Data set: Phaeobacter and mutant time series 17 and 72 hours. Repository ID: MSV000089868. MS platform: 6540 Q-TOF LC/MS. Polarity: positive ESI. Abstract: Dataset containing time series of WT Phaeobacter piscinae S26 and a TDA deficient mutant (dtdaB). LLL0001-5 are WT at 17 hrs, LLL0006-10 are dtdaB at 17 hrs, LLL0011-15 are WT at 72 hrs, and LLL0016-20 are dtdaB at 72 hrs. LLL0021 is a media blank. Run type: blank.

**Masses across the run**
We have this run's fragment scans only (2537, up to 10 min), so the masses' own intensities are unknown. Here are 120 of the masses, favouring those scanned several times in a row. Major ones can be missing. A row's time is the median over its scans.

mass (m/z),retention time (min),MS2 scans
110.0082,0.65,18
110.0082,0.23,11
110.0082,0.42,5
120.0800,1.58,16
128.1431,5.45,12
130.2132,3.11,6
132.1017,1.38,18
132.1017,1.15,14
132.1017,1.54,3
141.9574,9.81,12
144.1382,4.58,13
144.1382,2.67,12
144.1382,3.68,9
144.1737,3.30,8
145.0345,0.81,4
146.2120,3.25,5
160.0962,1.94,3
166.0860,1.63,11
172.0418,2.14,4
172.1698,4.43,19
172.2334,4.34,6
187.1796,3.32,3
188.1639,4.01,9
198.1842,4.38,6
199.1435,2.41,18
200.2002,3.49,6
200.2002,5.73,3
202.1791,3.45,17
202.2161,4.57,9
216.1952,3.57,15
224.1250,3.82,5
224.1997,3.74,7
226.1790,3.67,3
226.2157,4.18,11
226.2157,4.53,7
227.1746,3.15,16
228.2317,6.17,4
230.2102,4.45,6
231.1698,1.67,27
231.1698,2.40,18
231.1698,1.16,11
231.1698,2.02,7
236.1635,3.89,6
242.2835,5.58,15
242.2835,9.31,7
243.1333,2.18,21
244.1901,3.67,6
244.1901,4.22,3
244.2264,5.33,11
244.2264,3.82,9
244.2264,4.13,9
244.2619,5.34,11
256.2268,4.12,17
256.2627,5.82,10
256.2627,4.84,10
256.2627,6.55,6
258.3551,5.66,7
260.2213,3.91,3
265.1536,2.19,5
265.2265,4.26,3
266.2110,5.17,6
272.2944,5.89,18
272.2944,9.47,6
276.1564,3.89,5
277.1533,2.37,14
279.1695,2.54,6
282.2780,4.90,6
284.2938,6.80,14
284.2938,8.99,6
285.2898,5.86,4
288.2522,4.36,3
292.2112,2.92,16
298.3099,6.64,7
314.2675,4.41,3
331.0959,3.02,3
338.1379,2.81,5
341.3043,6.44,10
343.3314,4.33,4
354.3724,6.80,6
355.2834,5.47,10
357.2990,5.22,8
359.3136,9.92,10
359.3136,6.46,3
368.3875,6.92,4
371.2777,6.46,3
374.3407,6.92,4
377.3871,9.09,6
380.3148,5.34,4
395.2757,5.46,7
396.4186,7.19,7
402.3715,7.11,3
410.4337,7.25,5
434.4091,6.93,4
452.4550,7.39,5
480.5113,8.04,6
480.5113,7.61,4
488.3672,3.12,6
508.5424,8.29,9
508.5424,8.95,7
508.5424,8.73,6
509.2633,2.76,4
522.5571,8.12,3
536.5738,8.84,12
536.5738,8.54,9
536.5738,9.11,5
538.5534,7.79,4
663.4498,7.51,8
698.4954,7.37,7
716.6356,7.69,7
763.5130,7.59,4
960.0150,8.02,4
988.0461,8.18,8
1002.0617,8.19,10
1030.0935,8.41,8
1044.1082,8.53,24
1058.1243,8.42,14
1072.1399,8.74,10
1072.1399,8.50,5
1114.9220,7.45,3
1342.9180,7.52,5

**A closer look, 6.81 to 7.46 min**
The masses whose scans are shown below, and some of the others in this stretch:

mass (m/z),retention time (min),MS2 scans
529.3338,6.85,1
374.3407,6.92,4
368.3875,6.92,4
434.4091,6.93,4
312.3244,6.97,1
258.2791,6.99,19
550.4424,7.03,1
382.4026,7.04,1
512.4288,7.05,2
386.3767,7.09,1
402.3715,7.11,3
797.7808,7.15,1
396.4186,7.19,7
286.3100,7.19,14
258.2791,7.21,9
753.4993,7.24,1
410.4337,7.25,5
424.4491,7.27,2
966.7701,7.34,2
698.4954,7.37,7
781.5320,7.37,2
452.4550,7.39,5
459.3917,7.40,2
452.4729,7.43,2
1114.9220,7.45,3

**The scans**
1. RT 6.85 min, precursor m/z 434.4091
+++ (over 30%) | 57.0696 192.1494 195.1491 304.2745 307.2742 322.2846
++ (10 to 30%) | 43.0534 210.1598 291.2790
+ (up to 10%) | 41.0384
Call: C27H52N3O+; most likely C27H51N3O as [M+H]+. No structure assigned. Confidence 0.80.
Fragment ions:
41.0384 C3H5+
43.0534 C3H7+
57.0696 C4H9+
192.1494 C11H18N3+
195.1491 C11H19N2O+
210.1598 C11H20N3O+
291.2790 C19H35N2+ (C8H17NO lost)
304.2745 C19H34N3+ (C8H18O lost)
307.2742 C19H35N2O+ (C8H17N lost)
322.2846 C19H36N3O+ (C8H16 lost)

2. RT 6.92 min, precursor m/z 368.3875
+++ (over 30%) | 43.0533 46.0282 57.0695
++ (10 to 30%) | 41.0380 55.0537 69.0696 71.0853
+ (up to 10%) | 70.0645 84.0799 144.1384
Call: C24H50NO+; most likely C24H49NO as [M+H]+. No structure assigned. Confidence 0.96.
Fragment ions:
41.0380 C3H5+
43.0533 C3H7+
46.0282 CH4NO+
55.0537 C4H7+
57.0695 C4H9+
69.0696 C5H9+
70.0645 C4H8N+
71.0853 C5H11+
84.0799 C5H10N+
144.1384 C8H18NO+
Ranked candidates for C24H49NO [M+H]+:
2-ethyl-N,N-bis(2-ethylhexyl)hexanamide, CCCCC(CC)CN(CC(CC)CCCC)C(=O)C(CC)CCCC (11%)
something else (89%)

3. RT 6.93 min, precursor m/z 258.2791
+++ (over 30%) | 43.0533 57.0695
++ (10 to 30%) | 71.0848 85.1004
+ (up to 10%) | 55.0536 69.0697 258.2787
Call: Composition C16H36NO+; not identified further. Confidence 0.99.
Fragment ions:
43.0533 C3H7+
55.0536 C4H7+
57.0695 C4H9+
69.0697 C5H9+
71.0848 C5H11+ (C11H25NO lost)
85.1004 C6H13+ (C10H23NO lost)
258.2787 C16H36NO+ precursor

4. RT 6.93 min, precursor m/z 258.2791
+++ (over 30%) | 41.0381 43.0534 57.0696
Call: Composition C16H36NO+; not identified further. Confidence 0.96.
Fragment ions:
41.0381 C3H5+
43.0534 C3H7+
57.0696 C4H9+

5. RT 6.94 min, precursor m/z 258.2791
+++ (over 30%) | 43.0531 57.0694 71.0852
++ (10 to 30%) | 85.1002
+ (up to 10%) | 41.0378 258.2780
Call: Composition C16H36NO+; not identified further. Confidence 0.99.
Fragment ions:
41.0378 C3H5+
43.0531 C3H7+
57.0694 C4H9+
71.0852 C5H11+ (C11H25NO lost)
85.1002 C6H13+ (C10H23NO lost)
258.2780 C16H36NO+ precursor

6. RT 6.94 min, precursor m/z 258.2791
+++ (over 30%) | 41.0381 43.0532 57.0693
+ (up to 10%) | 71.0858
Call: Composition C16H36NO+; not identified further. Confidence 0.96.
Fragment ions:
41.0381 C3H5+
43.0532 C3H7+
57.0693 C4H9+

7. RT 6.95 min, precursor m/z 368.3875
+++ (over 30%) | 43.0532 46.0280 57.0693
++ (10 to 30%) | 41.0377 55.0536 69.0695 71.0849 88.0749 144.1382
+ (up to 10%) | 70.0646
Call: C24H50NO+; most likely C24H49NO as [M+H]+. No structure assigned. Confidence 0.96.
Fragment ions:
41.0377 C3H5+
43.0532 C3H7+
46.0280 CH4NO+
55.0536 C4H7+
57.0693 C4H9+
69.0695 C5H9+
70.0646 C4H8N+
71.0849 C5H11+
88.0749 C4H10NO+
144.1382 C8H18NO+
Ranked candidates for C24H49NO [M+H]+:
2-ethyl-N,N-bis(2-ethylhexyl)hexanamide, CCCCC(CC)CN(CC(CC)CCCC)C(=O)C(CC)CCCC (11%)
something else (89%)

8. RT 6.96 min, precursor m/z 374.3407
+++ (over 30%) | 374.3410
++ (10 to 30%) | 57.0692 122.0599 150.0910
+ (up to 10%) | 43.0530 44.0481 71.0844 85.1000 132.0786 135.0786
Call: C25H44NO+; most likely C25H43NO as [M+H]+. No structure assigned. Confidence 0.88.
Fragment ions:
57.0692 C4H9+
71.0844 C5H11+
85.1000 C6H13+
122.0599 C7H8NO+
150.0910 C9H12NO+
374.3410 C25H44NO+ precursor
Ranked candidates for C25H43NO [M+H]+:
N-octadecylbenzamide, CCCCCCCCCCCCCCCCCCNC(=O)c1ccccc1 (12%)
something else (88%)

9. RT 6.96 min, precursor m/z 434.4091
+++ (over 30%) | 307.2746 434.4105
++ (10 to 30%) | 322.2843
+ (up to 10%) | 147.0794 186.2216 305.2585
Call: Ion formula probably C27H52N3O+. Confidence 0.89.
Fragment ions:
186.2216 C12H28N+
305.2585 C19H33N2O+ (C8H19N lost)
307.2746 C19H35N2O+ (C8H17N lost)
322.2843 C19H36N3O+ (C8H16 lost)
434.4105 C27H52N3O+ precursor

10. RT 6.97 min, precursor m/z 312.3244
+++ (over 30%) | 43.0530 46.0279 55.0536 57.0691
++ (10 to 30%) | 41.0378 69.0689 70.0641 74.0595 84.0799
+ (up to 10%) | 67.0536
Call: C20H42NO+; most likely C20H41NO as [M+H]+. No structure assigned. Confidence 0.91.
Fragment ions:
41.0378 C3H5+
43.0530 C3H7+
46.0279 CH4NO+
55.0536 C4H7+
57.0691 C4H9+
67.0536 C5H7+
69.0689 C5H9+
70.0641 C4H8N+
74.0595 C3H8NO+
84.0799 C5H10N+

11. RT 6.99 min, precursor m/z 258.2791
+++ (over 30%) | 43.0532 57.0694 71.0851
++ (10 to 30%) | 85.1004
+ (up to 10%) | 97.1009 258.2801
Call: Composition C16H36NO+; not identified further. Confidence 0.99.
Fragment ions:
43.0532 C3H7+
57.0694 C4H9+
71.0851 C5H11+ (C11H25NO lost)
85.1004 C6H13+ (C10H23NO lost)
258.2801 C16H36NO+ precursor

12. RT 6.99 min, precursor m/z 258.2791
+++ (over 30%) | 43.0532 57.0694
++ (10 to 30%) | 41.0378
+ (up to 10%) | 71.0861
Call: Composition C16H36NO+; not identified further. Confidence 0.96.
Fragment ions:
41.0378 C3H5+
43.0532 C3H7+
57.0694 C4H9+
71.0861 C5H11+ (C11H25NO lost)

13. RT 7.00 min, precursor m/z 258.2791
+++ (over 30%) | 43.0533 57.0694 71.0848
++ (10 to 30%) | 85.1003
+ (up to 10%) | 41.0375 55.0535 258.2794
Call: Composition C16H36NO+; not identified further. Confidence 0.99.
Fragment ions:
41.0375 C3H5+
43.0533 C3H7+
57.0694 C4H9+
71.0848 C5H11+ (C11H25NO lost)
85.1003 C6H13+ (C10H23NO lost)
258.2794 C16H36NO+ precursor

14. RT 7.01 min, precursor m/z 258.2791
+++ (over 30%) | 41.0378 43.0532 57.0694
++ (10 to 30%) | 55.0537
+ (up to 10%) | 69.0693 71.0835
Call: Composition C16H36NO+; not identified further. Confidence 0.96.
Fragment ions:
41.0378 C3H5+
43.0532 C3H7+
55.0537 C4H7+
57.0694 C4H9+
69.0693 C5H9+

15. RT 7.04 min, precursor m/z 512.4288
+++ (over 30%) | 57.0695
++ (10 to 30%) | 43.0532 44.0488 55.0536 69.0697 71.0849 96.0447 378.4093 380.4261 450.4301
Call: Tentative formulas, best first: C30H58NO5+ 0.84. Under C30H58NO5+: fragments: 450.4301 C29H56NO2+, 380.4261 C26H54N+, 378.4093 C26H52N+, 71.0849 C5H11+, 69.0697 C5H9+, 57.0695 C4H9+, 55.0536 C4H7+, 43.0532 C3H7+. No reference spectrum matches.

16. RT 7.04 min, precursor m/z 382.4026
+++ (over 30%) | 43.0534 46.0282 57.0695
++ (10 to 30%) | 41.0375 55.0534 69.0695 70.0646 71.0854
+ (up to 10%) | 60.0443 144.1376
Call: Tentative formulas, best first: C25H52NO+ 0.85. Top candidate: [M+H]+ of C25H51NO. Under C25H52NO+: assigned ions: 144.1376 C8H18NO+, 71.0854 C5H11+, 70.0646 C4H8N+, 69.0695 C5H9+, 60.0443 C2H6NO+, 57.0695 C4H9+, 55.0534 C4H7+, 46.0282 CH4NO+, 43.0534 C3H7+, 41.0375 C3H5+. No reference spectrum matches.

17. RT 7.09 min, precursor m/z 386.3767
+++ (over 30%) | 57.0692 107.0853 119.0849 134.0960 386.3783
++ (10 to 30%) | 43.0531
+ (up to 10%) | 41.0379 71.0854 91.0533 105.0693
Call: Ion formula probably C27H48N+. Confidence 0.82.
Fragment ions:
43.0531 C3H7+
57.0692 C4H9+
71.0854 C5H11+
91.0533 C7H7+
105.0693 C8H9+
107.0853 C8H11+
119.0849 C9H11+
134.0960 C9H12N+
386.3783 C27H48N+ precursor

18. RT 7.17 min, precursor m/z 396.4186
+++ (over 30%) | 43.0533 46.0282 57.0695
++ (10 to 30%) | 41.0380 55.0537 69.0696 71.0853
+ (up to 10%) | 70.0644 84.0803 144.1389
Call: C26H54NO+; most likely C26H53NO as [M+H]+. No structure assigned. Confidence 0.91.
Fragment ions:
41.0380 C3H5+
43.0533 C3H7+
46.0282 CH4NO+
55.0537 C4H7+
57.0695 C4H9+
69.0696 C5H9+
70.0644 C4H8N+
71.0853 C5H11+
84.0803 C5H10N+
144.1389 C8H18NO+

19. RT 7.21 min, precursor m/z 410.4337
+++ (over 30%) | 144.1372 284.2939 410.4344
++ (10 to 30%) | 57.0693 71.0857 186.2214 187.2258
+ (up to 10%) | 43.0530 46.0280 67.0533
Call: Tentatively N-octadecylnonanamide, CCCCCCCCCCCCCCCCCCNC(=O)CCCCCCCC or a related isomer (C27H55NO, [M+H]+). Confidence 0.51. Likely class: Fatty Acyls.
Fragment ions:
46.0280 CH4NO+
57.0693 C4H9+
67.0533 C5H7+
71.0857 C5H11+
144.1372 C8H18NO+
186.2214 C12H28N+
284.2939 C18H38NO+ (C9H18 lost)
410.4344 C27H56NO+ precursor

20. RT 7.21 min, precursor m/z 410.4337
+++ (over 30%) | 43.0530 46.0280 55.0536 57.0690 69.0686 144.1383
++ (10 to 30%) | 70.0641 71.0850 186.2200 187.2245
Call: C27H56NO+; most likely C27H55NO as [M+H]+. No structure assigned. Confidence 0.81. Likely class: Fatty Acyls.
Fragment ions:
46.0280 CH4NO+
55.0536 C4H7+
57.0690 C4H9+
70.0641 C4H8N+
71.0850 C5H11+
144.1383 C8H18NO+

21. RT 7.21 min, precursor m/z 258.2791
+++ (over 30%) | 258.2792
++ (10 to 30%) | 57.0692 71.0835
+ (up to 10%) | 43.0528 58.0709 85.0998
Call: Composition C16H36NO+; not identified further. A better scan would help confirm this.

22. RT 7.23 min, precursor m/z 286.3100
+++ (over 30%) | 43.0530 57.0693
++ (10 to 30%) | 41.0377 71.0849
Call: Composition C18H40NO+; not identified further. Confidence 0.93.
Fragment ions:
41.0377 C3H5+
43.0530 C3H7+
57.0693 C4H9+
71.0849 C5H11+

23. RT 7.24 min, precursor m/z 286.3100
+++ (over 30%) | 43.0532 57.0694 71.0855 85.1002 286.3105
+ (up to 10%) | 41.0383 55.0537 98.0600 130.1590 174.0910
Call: Composition C18H40NO+; not identified further. Confidence 0.99.
Fragment ions:
41.0383 C3H5+
43.0532 C3H7+
55.0537 C4H7+
57.0694 C4H9+
71.0855 C5H11+
85.1002 C6H13+
286.3105 C18H40NO+ precursor

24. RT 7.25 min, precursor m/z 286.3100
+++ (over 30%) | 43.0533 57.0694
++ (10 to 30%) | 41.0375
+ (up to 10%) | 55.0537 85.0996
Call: Composition C18H40NO+; not identified further. Confidence 0.93.
Fragment ions:
41.0375 C3H5+
43.0533 C3H7+
55.0537 C4H7+
57.0694 C4H9+

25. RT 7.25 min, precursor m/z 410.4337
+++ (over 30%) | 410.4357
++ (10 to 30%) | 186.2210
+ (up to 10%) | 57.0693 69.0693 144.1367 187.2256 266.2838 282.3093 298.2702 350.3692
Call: Ion formula probably C27H56NO+. Confidence 0.86.
Fragment ions:
57.0693 C4H9+
69.0693 C5H9+
186.2210 C12H28N+
266.2838 C18H36N+ (C9H20O lost)
410.4357 C27H56NO+ precursor
Ranked candidates for C27H55NO [M+H]+:
N-dodecyl-2-methyltetradecanamide, CCCCCCCCCCCCNC(=O)C(C)CCCCCCCCCCCC (6%)
N,N-dihexylpentadecanamide, CCCCCCCCCCCCCCC(=O)N(CCCCCC)CCCCCC (4%)
something else (90%)

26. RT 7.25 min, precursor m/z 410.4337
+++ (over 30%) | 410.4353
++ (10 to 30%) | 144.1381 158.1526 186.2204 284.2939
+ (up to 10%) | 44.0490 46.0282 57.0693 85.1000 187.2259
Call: Tentatively N-octadecylnonanamide, CCCCCCCCCCCCCCCCCCNC(=O)CCCCCCCC or a related isomer (C27H55NO, [M+H]+). Confidence 0.51. Likely class: Fatty Acyls.
Fragment ions:
44.0490 C2H6N+
46.0282 CH4NO+
57.0693 C4H9+
85.1000 C6H13+
144.1381 C8H18NO+
186.2204 C12H28N+
284.2939 C18H38NO+ (C9H18 lost)
410.4353 C27H56NO+ precursor

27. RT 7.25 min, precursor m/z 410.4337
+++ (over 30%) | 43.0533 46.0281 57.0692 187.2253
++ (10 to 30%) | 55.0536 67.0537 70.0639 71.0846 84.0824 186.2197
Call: C27H56NO+; most likely C27H55NO as [M+H]+. No structure assigned. Confidence 0.80. Likely class: Fatty Acyls.
Fragment ions:
43.0533 C3H7+
46.0281 CH4NO+
55.0536 C4H7+
57.0692 C4H9+
67.0537 C5H7+
70.0639 C4H8N+
71.0846 C5H11+

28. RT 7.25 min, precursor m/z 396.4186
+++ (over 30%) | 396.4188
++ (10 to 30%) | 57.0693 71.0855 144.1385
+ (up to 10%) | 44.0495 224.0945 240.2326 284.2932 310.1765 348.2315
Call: C26H54NO+; most likely C26H53NO as [M+H]+. No structure assigned. Confidence 0.87.
Fragment ions:
44.0495 C2H6N+
57.0693 C4H9+
71.0855 C5H11+
144.1385 C8H18NO+
240.2326 C15H30NO+ (C11H24 lost)
284.2932 C18H38NO+ (C8H16 lost)
396.4188 C26H54NO+ precursor

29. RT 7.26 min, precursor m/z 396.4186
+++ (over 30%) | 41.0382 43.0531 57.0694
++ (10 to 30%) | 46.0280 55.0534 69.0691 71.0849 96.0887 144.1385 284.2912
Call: C26H54NO+; most likely C26H53NO as [M+H]+. No structure assigned. Confidence 0.89.
Fragment ions:
41.0382 C3H5+
43.0531 C3H7+
46.0280 CH4NO+
55.0534 C4H7+
57.0694 C4H9+
69.0691 C5H9+
71.0849 C5H11+
144.1385 C8H18NO+

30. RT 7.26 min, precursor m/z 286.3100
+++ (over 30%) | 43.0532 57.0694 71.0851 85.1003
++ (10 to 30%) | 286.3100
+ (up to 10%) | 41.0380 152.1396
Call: Composition C18H40NO+; not identified further. Confidence 1.00.
Fragment ions:
41.0380 C3H5+
43.0532 C3H7+
57.0694 C4H9+
71.0851 C5H11+
85.1003 C6H13+
286.3100 C18H40NO+ precursor

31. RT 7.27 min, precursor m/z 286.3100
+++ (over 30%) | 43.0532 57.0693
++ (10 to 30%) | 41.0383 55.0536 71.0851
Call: Composition C18H40NO+; not identified further. Confidence 0.93.
Fragment ions:
41.0383 C3H5+
43.0532 C3H7+
55.0536 C4H7+
57.0693 C4H9+
71.0851 C5H11+

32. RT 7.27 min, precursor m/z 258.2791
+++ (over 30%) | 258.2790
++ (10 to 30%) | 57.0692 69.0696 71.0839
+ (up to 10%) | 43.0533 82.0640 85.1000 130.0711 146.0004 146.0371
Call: Composition C16H36NO+; not identified further. Confidence 1.00.
Fragment ions:
43.0533 C3H7+
57.0692 C4H9+
69.0696 C5H9+
85.1000 C6H13+ (C10H23NO lost)
258.2790 C16H36NO+ precursor

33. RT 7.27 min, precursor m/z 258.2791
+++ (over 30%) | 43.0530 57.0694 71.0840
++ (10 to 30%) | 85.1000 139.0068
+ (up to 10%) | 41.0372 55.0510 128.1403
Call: Composition C16H36NO+; not identified further. Confidence 0.99.
Fragment ions:
43.0530 C3H7+
57.0694 C4H9+
85.1000 C6H13+ (C10H23NO lost)

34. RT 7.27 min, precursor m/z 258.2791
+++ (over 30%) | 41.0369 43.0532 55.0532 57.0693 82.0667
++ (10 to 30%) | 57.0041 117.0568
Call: Composition C16H36NO+; not identified further. Confidence 0.96.
Fragment ions:
43.0532 C3H7+
55.0532 C4H7+
57.0693 C4H9+

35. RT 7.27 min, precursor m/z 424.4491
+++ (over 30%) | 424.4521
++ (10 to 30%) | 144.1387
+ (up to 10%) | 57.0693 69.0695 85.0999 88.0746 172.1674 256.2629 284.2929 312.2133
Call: C28H58NO+; most likely C28H57NO as [M+H]+. No structure assigned. Confidence 0.75.
Fragment ions:
57.0693 C4H9+
69.0695 C5H9+
88.0746 C4H10NO+
144.1387 C8H18NO+
256.2629 C16H34NO+ (C12H24 lost)
284.2929 C18H38NO+ (C10H20 lost)
424.4521 C28H58NO+ precursor
Ranked candidates for C28H57NO [M+H]+:
N-dodecylhexadecanamide, CCCCCCCCCCCCCCCC(=O)NCCCCCCCCCCCC (48%)
something else (52%)

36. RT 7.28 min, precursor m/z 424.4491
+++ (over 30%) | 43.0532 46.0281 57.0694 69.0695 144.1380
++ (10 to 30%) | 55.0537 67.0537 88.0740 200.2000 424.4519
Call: C28H58NO+; most likely C28H57NO as [M+H]+. No structure assigned. A better scan would help confirm this. Confidence 0.70.
Fragment ions:
43.0532 C3H7+
46.0281 CH4NO+
55.0537 C4H7+
57.0694 C4H9+
67.0537 C5H7+
69.0695 C5H9+
144.1380 C8H18NO+
200.2000 C12H26NO+
424.4519 C28H58NO+ precursor
Ranked candidates for C28H57NO [M+H]+:
N-dodecylhexadecanamide, CCCCCCCCCCCCCCCC(=O)NCCCCCCCCCCCC (30%)
something else (70%)

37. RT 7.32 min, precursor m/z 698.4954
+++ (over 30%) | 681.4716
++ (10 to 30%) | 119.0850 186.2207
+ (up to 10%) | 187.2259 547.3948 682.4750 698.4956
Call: Ion formula probably C42H68NO7+. Confidence 0.58.
Fragment ions:
119.0850 C9H11+
186.2207 C12H28N+
547.3948 C33H55O6+ (C9H13NO lost)
681.4716 C42H65O7+ (NH3 lost)
698.4956 C42H68NO7+ precursor
Ranked candidates for C42H64O7 [M+NH4]+:
CCCCCCCCCCCCCCCCCC(=O)OCC(O)C1OC(c2ccc(C)c(C)c2)OC2COC(c3ccc(C)c(C)c3)OC21 (14%)
something else (86%)

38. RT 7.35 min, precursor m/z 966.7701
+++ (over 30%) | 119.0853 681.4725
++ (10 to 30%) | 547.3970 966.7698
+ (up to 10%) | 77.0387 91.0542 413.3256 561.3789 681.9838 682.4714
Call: Low-mass fragments fit 119.0853 C9H11+, 91.0542 C7H7+. No formula scored well. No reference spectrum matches.

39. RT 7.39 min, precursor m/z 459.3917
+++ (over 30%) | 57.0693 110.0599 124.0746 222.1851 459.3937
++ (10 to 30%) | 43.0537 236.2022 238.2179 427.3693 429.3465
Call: Low-mass fragments fit 57.0693 C4H9+, 43.0537 C3H7+. Tentative formulas, best first: C29H51N2O2+ 0.23. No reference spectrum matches.

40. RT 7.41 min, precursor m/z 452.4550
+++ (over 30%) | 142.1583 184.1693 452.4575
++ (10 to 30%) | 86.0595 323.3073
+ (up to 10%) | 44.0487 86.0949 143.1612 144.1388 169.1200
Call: Tentative formulas, best first: C28H58N3O+ 0.68. Top candidate: [M+H]+ of C28H57N3O. Under C28H58N3O+: assigned ions: 323.3073 C20H39N2O+, 184.1693 C11H22NO+, 144.1388 C8H18NO+, 142.1583 C9H20N+, 86.0595 C4H8NO+, 44.0487 C2H6N+. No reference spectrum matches.

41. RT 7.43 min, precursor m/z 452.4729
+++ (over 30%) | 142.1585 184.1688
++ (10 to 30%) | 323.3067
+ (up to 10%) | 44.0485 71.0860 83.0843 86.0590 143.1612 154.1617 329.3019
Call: Low-mass fragments fit 142.1585 C9H20N+, 86.0590 C4H8NO+, 44.0485 C2H6N+. No formula scored well. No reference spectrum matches.

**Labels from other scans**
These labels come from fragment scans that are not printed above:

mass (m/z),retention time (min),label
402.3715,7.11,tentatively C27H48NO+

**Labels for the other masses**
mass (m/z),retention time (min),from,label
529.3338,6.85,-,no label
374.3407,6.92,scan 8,probably C25H43NO [M+H]+
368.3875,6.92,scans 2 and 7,probably C24H49NO [M+H]+
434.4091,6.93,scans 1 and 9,probably C27H51N3O [M+H]+
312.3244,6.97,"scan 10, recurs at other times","probably C20H41NO [M+H]+ (perhaps background, or a peak's tail)"
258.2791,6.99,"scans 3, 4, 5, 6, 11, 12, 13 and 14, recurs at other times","C16H36NO+ (perhaps background, or a peak's tail)"
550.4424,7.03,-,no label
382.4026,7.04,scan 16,no label
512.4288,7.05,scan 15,no label
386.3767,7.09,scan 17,tentatively C27H48N+
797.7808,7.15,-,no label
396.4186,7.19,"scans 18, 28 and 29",probably C26H53NO [M+H]+
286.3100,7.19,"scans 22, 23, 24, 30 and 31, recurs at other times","C18H40NO+ (perhaps background, or a peak's tail)"
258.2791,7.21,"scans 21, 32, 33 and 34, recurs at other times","probably C16H36NO+ (perhaps background, or a peak's tail)"
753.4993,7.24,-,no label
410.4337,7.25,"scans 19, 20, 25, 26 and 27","tentatively N-octadecylnonanamide or an isomer, C27H55NO [M+H]+"
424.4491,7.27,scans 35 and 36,probably C28H57NO [M+H]+
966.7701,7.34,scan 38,no label
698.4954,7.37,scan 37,tentatively C42H68NO7+
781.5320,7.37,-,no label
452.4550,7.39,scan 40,no label
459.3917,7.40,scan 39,no label
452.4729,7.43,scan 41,no label
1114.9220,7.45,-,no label